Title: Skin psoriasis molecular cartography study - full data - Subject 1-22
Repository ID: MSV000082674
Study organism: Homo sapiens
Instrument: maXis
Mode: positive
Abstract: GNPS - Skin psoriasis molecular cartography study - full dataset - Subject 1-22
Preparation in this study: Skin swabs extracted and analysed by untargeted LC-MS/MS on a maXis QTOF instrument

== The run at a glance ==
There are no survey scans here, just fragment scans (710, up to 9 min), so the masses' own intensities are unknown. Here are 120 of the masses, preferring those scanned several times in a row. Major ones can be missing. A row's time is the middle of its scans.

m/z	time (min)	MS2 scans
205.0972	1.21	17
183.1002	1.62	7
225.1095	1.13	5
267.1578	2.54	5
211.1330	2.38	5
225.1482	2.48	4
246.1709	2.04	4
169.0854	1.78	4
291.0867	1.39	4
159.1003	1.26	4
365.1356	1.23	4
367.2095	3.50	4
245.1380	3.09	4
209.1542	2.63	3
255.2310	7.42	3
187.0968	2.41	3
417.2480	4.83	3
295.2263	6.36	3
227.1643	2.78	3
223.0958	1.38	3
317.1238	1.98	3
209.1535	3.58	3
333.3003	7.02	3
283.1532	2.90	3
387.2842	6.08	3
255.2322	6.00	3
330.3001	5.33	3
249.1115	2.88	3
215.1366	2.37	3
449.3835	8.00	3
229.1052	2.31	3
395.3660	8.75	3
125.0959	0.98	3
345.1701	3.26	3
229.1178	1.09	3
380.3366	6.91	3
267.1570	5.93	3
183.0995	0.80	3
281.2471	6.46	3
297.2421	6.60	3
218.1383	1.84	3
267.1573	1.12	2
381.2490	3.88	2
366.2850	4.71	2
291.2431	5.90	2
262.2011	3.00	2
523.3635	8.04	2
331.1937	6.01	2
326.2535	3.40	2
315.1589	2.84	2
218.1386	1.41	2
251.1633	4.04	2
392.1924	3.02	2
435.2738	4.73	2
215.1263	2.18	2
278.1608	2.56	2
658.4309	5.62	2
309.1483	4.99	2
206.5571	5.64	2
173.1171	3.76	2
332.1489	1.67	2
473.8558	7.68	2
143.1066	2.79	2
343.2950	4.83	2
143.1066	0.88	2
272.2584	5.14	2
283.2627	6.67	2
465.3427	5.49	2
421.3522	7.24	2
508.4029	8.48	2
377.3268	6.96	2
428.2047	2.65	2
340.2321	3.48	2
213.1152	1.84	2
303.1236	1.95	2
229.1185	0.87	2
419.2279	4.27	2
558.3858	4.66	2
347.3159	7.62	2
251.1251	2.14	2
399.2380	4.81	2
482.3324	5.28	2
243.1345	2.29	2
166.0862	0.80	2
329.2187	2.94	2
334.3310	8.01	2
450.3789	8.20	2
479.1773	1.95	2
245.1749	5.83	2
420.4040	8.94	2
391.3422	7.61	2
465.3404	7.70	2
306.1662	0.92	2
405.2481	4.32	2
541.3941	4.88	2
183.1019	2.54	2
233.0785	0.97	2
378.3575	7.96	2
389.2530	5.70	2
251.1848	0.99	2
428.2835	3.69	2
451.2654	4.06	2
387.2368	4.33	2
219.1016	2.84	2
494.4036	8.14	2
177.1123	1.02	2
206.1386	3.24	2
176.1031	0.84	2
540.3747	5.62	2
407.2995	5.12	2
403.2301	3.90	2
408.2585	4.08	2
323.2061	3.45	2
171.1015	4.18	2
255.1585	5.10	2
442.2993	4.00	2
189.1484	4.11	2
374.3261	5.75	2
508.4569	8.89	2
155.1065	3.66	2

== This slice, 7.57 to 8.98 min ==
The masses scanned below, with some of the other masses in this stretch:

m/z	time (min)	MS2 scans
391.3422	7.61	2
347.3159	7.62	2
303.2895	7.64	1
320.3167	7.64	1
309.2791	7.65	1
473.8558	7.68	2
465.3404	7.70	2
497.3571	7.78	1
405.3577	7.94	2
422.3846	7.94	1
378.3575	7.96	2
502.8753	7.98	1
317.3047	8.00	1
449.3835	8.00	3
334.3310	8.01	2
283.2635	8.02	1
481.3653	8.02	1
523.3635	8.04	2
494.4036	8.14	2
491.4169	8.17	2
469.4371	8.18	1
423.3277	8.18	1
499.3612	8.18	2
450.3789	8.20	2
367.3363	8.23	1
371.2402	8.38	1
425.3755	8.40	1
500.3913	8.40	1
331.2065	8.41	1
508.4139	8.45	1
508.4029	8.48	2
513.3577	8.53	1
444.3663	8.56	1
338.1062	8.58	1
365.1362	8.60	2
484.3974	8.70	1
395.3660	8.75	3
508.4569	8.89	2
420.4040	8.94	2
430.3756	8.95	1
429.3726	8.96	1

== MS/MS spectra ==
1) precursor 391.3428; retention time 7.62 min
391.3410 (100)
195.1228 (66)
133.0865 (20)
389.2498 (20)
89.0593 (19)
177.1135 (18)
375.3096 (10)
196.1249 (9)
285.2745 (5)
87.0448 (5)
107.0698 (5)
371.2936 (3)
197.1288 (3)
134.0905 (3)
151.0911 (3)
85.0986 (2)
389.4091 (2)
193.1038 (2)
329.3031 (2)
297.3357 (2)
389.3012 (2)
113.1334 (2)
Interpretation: Tentatively 2-[2-[2-(2-tetradecoxyethoxy)ethoxy]ethoxy]ethanol, CCCCCCCCCCCCCCOCCOCCOCCOCCO or a related isomer (C22H46O5, [M+H]+).
Assigned peaks: 87.0448: C4H7O2+; 107.0698: C4H11O3+; 195.1228: C8H19O5+ loss of C14H28; 375.3096: C21H43O5+ loss of CH4; 391.3410: precursor

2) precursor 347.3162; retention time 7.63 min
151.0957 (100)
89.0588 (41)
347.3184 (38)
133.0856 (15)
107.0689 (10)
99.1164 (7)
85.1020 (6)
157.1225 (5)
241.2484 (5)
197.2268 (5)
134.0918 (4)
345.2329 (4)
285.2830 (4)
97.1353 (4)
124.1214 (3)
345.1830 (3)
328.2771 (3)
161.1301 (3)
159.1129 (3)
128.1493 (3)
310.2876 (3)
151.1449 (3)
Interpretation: Tentatively 2-[2-(2-tetradecoxyethoxy)ethoxy]ethanol, CCCCCCCCCCCCCCOCCOCCOCCO or a related isomer (C20H42O4, [M+H]+). Class: Organooxygen compounds.
Assigned peaks: 85.1020: C6H13+; 99.1164: C7H15+; 107.0689: C4H11O3+; 151.0957: C6H15O4+ loss of C14H28; 157.1225: C9H17O2+; 197.2268: C14H29+ loss of C6H14O4; 347.3184: precursor

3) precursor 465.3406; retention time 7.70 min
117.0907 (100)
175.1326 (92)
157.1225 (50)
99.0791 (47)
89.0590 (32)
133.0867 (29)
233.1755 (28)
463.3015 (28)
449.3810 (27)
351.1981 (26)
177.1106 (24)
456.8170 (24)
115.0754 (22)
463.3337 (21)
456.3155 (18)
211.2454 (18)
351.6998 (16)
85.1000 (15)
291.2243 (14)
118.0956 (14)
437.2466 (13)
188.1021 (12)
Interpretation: By mass alone: 89.0590 C4H9O2+, 85.1000 C6H13+. Tentative formulas, best first: C24H49O8+, score 0.45.

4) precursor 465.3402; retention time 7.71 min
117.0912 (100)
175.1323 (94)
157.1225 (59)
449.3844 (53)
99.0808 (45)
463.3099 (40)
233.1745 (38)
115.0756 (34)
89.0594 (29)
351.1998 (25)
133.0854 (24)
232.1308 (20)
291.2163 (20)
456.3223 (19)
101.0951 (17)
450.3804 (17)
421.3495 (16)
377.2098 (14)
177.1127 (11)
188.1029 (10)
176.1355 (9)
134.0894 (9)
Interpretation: The ion is C24H49O8+.
Possible structures (probability): PPG (8), CC(O)COC(C)COC(C)COC(C)COC(C)COC(C)COC(C)COC(C)CO as [M+H-H2O]+: 16%; 1,5,9,13,17,21,25,29-octaoxacyclodotriacontane, C1COCCCOCCCOCCCOCCCOCCCOCCCOCCCOC1 as [M+H]+: 4%; something else: 80%
Assigned peaks: 89.0594: C4H9O2+; 99.0808: C6H11O+; 101.0951: C6H13O+; 115.0756: C6H11O2+; 117.0912: C6H13O2+; 133.0854: C6H13O3+; 157.1225: C9H17O2+; 175.1323: C9H19O3+; 177.1127: C8H17O4+; 233.1745: C12H25O4+; 291.2163: C15H31O5+ loss of C9H18O3; 351.1998: C16H31O8+ loss of C8H18; 421.3495: C23H49O6+ loss of CO2

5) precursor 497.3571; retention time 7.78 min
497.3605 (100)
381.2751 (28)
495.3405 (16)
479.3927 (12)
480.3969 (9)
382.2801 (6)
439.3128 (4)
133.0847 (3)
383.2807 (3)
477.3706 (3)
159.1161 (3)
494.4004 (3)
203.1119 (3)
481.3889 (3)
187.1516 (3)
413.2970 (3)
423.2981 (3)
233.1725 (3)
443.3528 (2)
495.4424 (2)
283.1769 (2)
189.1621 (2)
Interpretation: By mass alone: 159.1161 C12H15+.

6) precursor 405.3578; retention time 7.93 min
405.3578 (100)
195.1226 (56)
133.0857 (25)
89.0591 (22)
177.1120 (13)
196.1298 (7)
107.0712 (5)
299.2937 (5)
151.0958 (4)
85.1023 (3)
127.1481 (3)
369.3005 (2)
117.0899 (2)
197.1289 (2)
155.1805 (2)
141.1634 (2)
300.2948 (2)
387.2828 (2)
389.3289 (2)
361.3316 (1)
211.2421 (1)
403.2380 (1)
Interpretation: Tentatively 2-[2-[2-(2-pentadecoxyethoxy)ethoxy]ethoxy]ethanol, CCCCCCCCCCCCCCCOCCOCCOCCOCCO or a related isomer (C23H48O5, [M+H]+). Class: Organooxygen compounds.
Assigned peaks: 85.1023: C6H13+; 107.0712: C4H11O3+; 117.0899: C6H13O2+; 127.1481: C9H19+; 151.0958: C6H15O4+; 195.1226: C8H19O5+; 299.2937: C19H39O2+ loss of C4H10O3; 405.3578: precursor

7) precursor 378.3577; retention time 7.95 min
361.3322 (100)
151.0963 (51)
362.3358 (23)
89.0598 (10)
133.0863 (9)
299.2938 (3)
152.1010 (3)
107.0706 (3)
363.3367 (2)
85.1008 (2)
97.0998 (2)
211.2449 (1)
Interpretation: Tentatively 2-[2-(2-pentadecoxyethoxy)ethoxy]ethanol, CCCCCCCCCCCCCCCOCCOCCOCCO or a related isomer (C21H44O4, [M+NH4]+). Class: Organooxygen compounds.
Assigned peaks: 151.0963: C6H15O4+; 361.3322: C21H45O4+ loss of NH3

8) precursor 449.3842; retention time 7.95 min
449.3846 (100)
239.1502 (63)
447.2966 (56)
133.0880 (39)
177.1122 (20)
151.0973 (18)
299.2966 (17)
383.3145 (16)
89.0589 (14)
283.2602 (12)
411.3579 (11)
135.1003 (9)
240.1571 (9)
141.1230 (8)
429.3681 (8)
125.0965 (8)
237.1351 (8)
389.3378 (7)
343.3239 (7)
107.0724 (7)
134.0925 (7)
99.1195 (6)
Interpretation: Ion formula probably C25H53O6+. A better scan would help confirm this.

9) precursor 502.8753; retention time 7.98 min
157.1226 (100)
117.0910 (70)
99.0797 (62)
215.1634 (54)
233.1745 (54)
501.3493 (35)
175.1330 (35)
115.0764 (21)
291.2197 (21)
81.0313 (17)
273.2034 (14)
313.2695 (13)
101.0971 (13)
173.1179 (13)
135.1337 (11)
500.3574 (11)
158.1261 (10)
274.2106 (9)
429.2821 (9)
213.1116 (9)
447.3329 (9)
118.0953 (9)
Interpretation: By mass alone: 157.1226 C9H17O2+, 115.0764 C6H11O2+, 101.0971 C6H13O+.

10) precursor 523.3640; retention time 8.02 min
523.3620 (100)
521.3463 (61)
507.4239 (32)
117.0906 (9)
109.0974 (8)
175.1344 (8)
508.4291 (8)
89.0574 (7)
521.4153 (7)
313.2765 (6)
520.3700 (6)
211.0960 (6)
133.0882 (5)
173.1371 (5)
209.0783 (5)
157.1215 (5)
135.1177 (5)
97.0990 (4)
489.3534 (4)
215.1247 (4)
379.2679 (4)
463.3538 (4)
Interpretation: Ion formula probably C28H52NaO7+. A better scan would help confirm this.

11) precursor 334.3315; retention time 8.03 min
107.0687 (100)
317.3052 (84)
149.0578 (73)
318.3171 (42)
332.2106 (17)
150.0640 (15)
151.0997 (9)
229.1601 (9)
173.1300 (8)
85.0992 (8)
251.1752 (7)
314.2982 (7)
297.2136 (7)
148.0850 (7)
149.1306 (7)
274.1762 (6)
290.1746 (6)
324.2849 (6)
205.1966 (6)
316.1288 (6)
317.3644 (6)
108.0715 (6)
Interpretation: The ion is C19H44NO3+. A better scan would help confirm this. Much of the strong signal is not assigned to this ion.

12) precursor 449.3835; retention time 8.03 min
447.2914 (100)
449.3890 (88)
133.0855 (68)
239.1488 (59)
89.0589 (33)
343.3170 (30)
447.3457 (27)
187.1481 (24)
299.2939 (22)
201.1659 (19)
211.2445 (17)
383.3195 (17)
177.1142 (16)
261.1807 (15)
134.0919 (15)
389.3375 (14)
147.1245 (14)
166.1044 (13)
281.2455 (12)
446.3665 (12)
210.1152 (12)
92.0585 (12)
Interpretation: By mass alone: 147.1245 C5H15N4O+, 89.0589 C4H9O2+.

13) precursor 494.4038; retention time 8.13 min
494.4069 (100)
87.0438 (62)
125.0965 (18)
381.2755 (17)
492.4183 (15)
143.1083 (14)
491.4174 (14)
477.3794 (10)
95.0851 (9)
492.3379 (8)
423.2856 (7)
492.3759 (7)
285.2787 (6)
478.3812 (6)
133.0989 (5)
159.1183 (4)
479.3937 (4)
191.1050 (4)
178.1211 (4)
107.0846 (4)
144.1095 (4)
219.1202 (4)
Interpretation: Ion formula probably C26H56NO7+.
Assigned peaks: 87.0438: C4H7O2+; 95.0851: C7H11+; 107.0846: C8H11+; 125.0965: C8H13O+; 178.1211: C11H16NO+; 191.1050: C12H15O2+; 285.2787: C18H37O2+; 477.3794: C26H53O7+ loss of NH3; 494.4069: precursor

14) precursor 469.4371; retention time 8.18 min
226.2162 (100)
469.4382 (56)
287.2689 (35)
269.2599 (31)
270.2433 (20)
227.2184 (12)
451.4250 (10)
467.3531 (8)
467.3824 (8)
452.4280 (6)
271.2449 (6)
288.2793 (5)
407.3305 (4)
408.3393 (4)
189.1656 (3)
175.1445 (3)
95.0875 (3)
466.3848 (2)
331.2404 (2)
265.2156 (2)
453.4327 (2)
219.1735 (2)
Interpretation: Tentatively N-[2-[dodecanoyl(2-hydroxyethyl)amino]ethyl]dodecanamide, CCCCCCCCCCCC(=O)NCCN(CCO)C(=O)CCCCCCCCCCC or a related isomer (C28H56N2O3, [M+H]+).
Assigned peaks: 226.2162: C14H28NO+; 269.2599: C16H33N2O+; 270.2433: C16H32NO2+ loss of C12H25NO; 287.2689: C16H35N2O2+ loss of C12H22O; 451.4250: C28H55N2O2+ loss of H2O; 469.4382: precursor

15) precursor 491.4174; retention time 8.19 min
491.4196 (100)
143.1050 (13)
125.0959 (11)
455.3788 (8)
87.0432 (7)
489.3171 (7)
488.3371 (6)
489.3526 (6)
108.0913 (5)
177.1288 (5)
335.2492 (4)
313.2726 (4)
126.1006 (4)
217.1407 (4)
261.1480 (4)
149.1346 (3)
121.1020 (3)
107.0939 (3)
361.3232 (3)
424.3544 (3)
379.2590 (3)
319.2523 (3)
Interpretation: Comes out with scan 14, and the two masses fit one molecule, C28H56N2O3, as [M+H]+ there and [M+Na]+ here. That would make the ion C28H56N2NaO3+.

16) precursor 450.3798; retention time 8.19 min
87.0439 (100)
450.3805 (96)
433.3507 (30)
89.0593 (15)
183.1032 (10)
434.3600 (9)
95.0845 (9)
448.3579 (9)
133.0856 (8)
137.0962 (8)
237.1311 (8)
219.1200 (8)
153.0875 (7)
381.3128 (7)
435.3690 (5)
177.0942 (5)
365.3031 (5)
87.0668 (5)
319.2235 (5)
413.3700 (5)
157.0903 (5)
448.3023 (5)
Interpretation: Ion formula probably C24H52NO6+.
Assigned peaks: 87.0439: C4H7O2+; 95.0845: C7H11+; 137.0962: C9H13O+; 237.1311: C10H21O6+; 365.3031: C23H41O3+; 433.3507: C24H49O6+ loss of NH3; 450.3805: precursor

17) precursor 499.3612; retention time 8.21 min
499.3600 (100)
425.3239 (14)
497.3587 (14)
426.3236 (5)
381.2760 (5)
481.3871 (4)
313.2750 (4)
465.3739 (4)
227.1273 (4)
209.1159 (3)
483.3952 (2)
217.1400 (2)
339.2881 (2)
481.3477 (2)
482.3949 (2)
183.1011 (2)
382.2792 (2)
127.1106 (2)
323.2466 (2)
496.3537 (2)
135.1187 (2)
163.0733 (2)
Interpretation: Precursor loses H2O to 481.3477, H2S to 465.3739.

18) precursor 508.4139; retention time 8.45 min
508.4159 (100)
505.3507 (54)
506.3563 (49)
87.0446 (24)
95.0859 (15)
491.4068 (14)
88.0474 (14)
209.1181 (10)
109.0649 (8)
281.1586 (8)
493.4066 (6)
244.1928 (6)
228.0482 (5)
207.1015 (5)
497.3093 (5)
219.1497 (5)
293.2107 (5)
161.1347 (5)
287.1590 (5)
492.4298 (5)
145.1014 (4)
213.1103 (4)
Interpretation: By mass alone: 145.1014 C11H13+, 95.0859 C7H11+, 87.0446 C4H7O2+.

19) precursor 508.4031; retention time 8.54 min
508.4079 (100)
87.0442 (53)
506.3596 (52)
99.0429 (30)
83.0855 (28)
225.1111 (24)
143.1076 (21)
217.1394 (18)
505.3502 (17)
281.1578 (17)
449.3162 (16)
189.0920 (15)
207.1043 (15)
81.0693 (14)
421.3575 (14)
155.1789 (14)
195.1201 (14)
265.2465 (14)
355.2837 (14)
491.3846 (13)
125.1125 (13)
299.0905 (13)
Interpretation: By mass alone: 155.1789 C11H23+, 143.1076 C8H15O2+, 87.0442 C4H7O2+, 83.0855 C6H11+, 81.0693 C6H9+.

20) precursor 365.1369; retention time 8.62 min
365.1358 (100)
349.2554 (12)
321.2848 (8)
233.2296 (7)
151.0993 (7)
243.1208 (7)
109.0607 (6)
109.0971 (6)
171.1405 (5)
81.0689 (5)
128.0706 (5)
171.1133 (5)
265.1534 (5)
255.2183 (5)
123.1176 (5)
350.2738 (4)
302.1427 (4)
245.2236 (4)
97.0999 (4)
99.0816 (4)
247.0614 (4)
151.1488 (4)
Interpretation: By mass alone: 151.1488 C11H19+, 123.1176 C9H15+, 97.0999 C7H13+.

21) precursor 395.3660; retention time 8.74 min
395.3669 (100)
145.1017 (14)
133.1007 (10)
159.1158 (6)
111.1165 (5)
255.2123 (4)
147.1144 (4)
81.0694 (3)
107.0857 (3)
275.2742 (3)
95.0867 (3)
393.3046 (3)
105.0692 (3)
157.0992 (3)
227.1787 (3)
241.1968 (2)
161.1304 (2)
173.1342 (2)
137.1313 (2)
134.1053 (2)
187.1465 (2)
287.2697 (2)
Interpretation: Ion formula probably C29H47+. A better scan would help confirm this.
Possible structures (probability): Ikshusterol, CCC(CCC(C)C1CCC2C3C(O)C=C4CC(O)CCC4(C)C3CCC12C)C(C)C as [M+H-2H2O]+: 15%; Stigmast-4-ene-3,6-diol, CCC(CCC(C)C1CCC2C3CC(O)C4=CC(O)CCC4(C)C3CCC12C)C(C)C as [M+H-2H2O]+: 4%; CCC(CCC(C)C1CCC2C3C=CC4=CC=CCC4(C)C3CCC12C)C(C)C as [M+H]+: 3%; something else: 78%
Assigned peaks: 81.0694: C6H9+; 105.0692: C8H9+; 107.0857: C8H11+; 111.1165: C8H15+; 133.1007: C10H13+; 137.1313: C10H17+; 145.1017: C11H13+; 159.1158: C12H15+; 187.1465: C14H19+; 227.1787: C17H23+ loss of C12H24; 275.2742: C20H35+ loss of C9H12; 395.3669: precursor

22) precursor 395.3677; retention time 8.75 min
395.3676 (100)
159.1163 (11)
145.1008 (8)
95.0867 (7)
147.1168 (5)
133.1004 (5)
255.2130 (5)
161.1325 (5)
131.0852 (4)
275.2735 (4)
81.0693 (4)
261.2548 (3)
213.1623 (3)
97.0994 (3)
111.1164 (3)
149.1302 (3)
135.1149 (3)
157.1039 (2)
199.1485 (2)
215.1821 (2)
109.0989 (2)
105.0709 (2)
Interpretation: Ion formula probably C29H47+.
Possible structures for C29H46 [M+H]+ (probability): CCC(C=CC(C)C1CCC2C3CC=C4CC=CCC4(C)C3CCC12C)C(C)C: 9%; CC=C(CCC(C)C1CCC2C3CC=C4C=CCCC4(C)C3CCC12C)C(C)C: 8%; CCC(C=CC1CC23CCC4C(CC=C5CC(C)CCC54C)C2CCC13)C(C)C: 6%; CCC(C=CC(C)C1CCC2C3CC=C4C=CCCC4(C)C3CCC12C)C(C)C: 4%; something else: 73%
Assigned peaks: 81.0693: C6H9+; 111.1164: C8H15+; 131.0852: C10H11+; 133.1004: C10H13+; 145.1008: C11H13+; 147.1168: C11H15+; 159.1163: C12H15+; 161.1325: C12H17+; 199.1485: C15H19+ loss of C14H28; 213.1623: C16H21+ loss of C13H26; 275.2735: C20H35+ loss of C9H12; 395.3676: precursor

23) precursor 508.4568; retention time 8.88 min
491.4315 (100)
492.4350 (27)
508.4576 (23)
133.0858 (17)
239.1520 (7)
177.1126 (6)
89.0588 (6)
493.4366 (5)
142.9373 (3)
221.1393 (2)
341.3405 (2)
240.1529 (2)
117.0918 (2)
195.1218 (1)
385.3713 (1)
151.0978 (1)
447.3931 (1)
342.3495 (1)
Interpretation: Ion C28H62NO6+, likely [M+NH4]+ of C28H58O6; structure open. Class: Organooxygen compounds.
Possible structures for C28H58O6 [M+NH4]+ (probability): 2-[2-[2-[2-(2-octadecoxyethoxy)ethoxy]ethoxy]ethoxy]ethanol, CCCCCCCCCCCCCCCCCCOCCOCCOCCOCCOCCO: 44%; something else: 56%
Assigned peaks: 491.4315: C28H59O6+ loss of NH3; 508.4576: precursor

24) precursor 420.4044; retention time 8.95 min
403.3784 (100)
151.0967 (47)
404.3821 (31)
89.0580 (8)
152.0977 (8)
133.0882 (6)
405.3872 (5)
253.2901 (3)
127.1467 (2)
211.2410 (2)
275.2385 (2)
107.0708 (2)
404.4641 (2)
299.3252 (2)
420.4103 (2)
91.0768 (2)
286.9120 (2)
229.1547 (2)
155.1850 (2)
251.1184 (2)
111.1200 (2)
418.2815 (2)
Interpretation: Ion formula probably C24H54NO4+. This ion alone may not settle the call.
Assigned peaks: 151.0967: C6H15O4+; 403.3784: C24H51O4+ loss of NH3

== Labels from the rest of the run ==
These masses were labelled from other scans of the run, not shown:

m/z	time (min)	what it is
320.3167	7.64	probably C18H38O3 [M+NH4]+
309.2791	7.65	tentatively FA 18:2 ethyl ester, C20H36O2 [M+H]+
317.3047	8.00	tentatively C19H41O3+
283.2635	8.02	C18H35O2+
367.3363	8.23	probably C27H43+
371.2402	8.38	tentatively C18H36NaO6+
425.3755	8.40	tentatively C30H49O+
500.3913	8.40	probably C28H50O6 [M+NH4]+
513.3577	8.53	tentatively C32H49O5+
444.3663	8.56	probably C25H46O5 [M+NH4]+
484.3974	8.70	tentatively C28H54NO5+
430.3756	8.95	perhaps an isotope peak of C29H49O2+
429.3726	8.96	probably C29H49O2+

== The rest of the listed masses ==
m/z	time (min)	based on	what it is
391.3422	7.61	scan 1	tentatively 2-[2-[2-(2-tetradecoxyethoxy)ethoxy]ethoxy]ethanol or an isomer, C22H46O5 [M+H]+, usually a lab contaminant
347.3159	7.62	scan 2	tentatively 2-[2-(2-tetradecoxyethoxy)ethoxy]ethanol or an isomer, C20H42O4 [M+H]+, usually a lab contaminant
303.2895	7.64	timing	probably [M+H]+ of the molecule that gives 320.3167 (C18H38O3)
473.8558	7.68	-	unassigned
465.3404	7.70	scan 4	C24H49O8+
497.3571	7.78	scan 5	unassigned
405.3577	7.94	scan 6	tentatively 2-[2-[2-(2-pentadecoxyethoxy)ethoxy]ethoxy]ethanol or an isomer, C23H48O5 [M+H]+, usually a lab contaminant
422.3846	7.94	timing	probably [M+NH4]+ of the molecule that gives 405.3577 (C23H48O5), usually a lab contaminant
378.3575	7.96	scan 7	tentatively 2-[2-(2-pentadecoxyethoxy)ethoxy]ethanol or an isomer, C21H44O4 [M+NH4]+, usually a lab contaminant
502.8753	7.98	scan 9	unassigned
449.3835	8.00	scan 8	tentatively C25H53O6+
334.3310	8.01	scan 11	probably C19H44NO3+ (the spectrum may be mixed)
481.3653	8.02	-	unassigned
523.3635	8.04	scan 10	tentatively C28H52NaO7+
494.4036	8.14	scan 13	tentatively C26H56NO7+
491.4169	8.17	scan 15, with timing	probably [M+Na]+ of the molecule that gives 469.4371 (C28H56N2O3), usually a lab contaminant
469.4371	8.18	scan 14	tentatively N-[2-[dodecanoyl(2-hydroxyethyl)amino]ethyl]dodecanamide or an isomer, C28H56N2O3 [M+H]+, usually a lab contaminant
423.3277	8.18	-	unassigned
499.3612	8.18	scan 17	unassigned
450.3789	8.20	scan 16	tentatively C24H52NO6+
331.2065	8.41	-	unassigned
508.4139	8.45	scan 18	unassigned
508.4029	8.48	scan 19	unassigned
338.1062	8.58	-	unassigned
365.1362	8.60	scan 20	unassigned
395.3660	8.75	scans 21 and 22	tentatively C29H47+
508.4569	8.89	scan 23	probably C28H58O6 [M+NH4]+
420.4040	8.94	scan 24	tentatively C24H54NO4+

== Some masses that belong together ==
- At 7.64 min, 2 masses probably come from one molecule, C18H38O3: 320.3167 [M+NH4]+ and 303.2895 [M+H]+.
- At 7.94 min, 2 masses probably come from one molecule, tentatively 2-[2-[2-(2-pentadecoxyethoxy)ethoxy]ethoxy]ethanol or an isomer (C23H48O5), usually a lab contaminant: 405.3577 [M+H]+ and 422.3846 [M+NH4]+.
- At 8.18 min, 2 masses probably come from one molecule, tentatively N-[2-[dodecanoyl(2-hydroxyethyl)amino]ethyl]dodecanamide or an isomer (C28H56N2O3), usually a lab contaminant: 469.4371 [M+H]+ and 491.4169 [M+Na]+.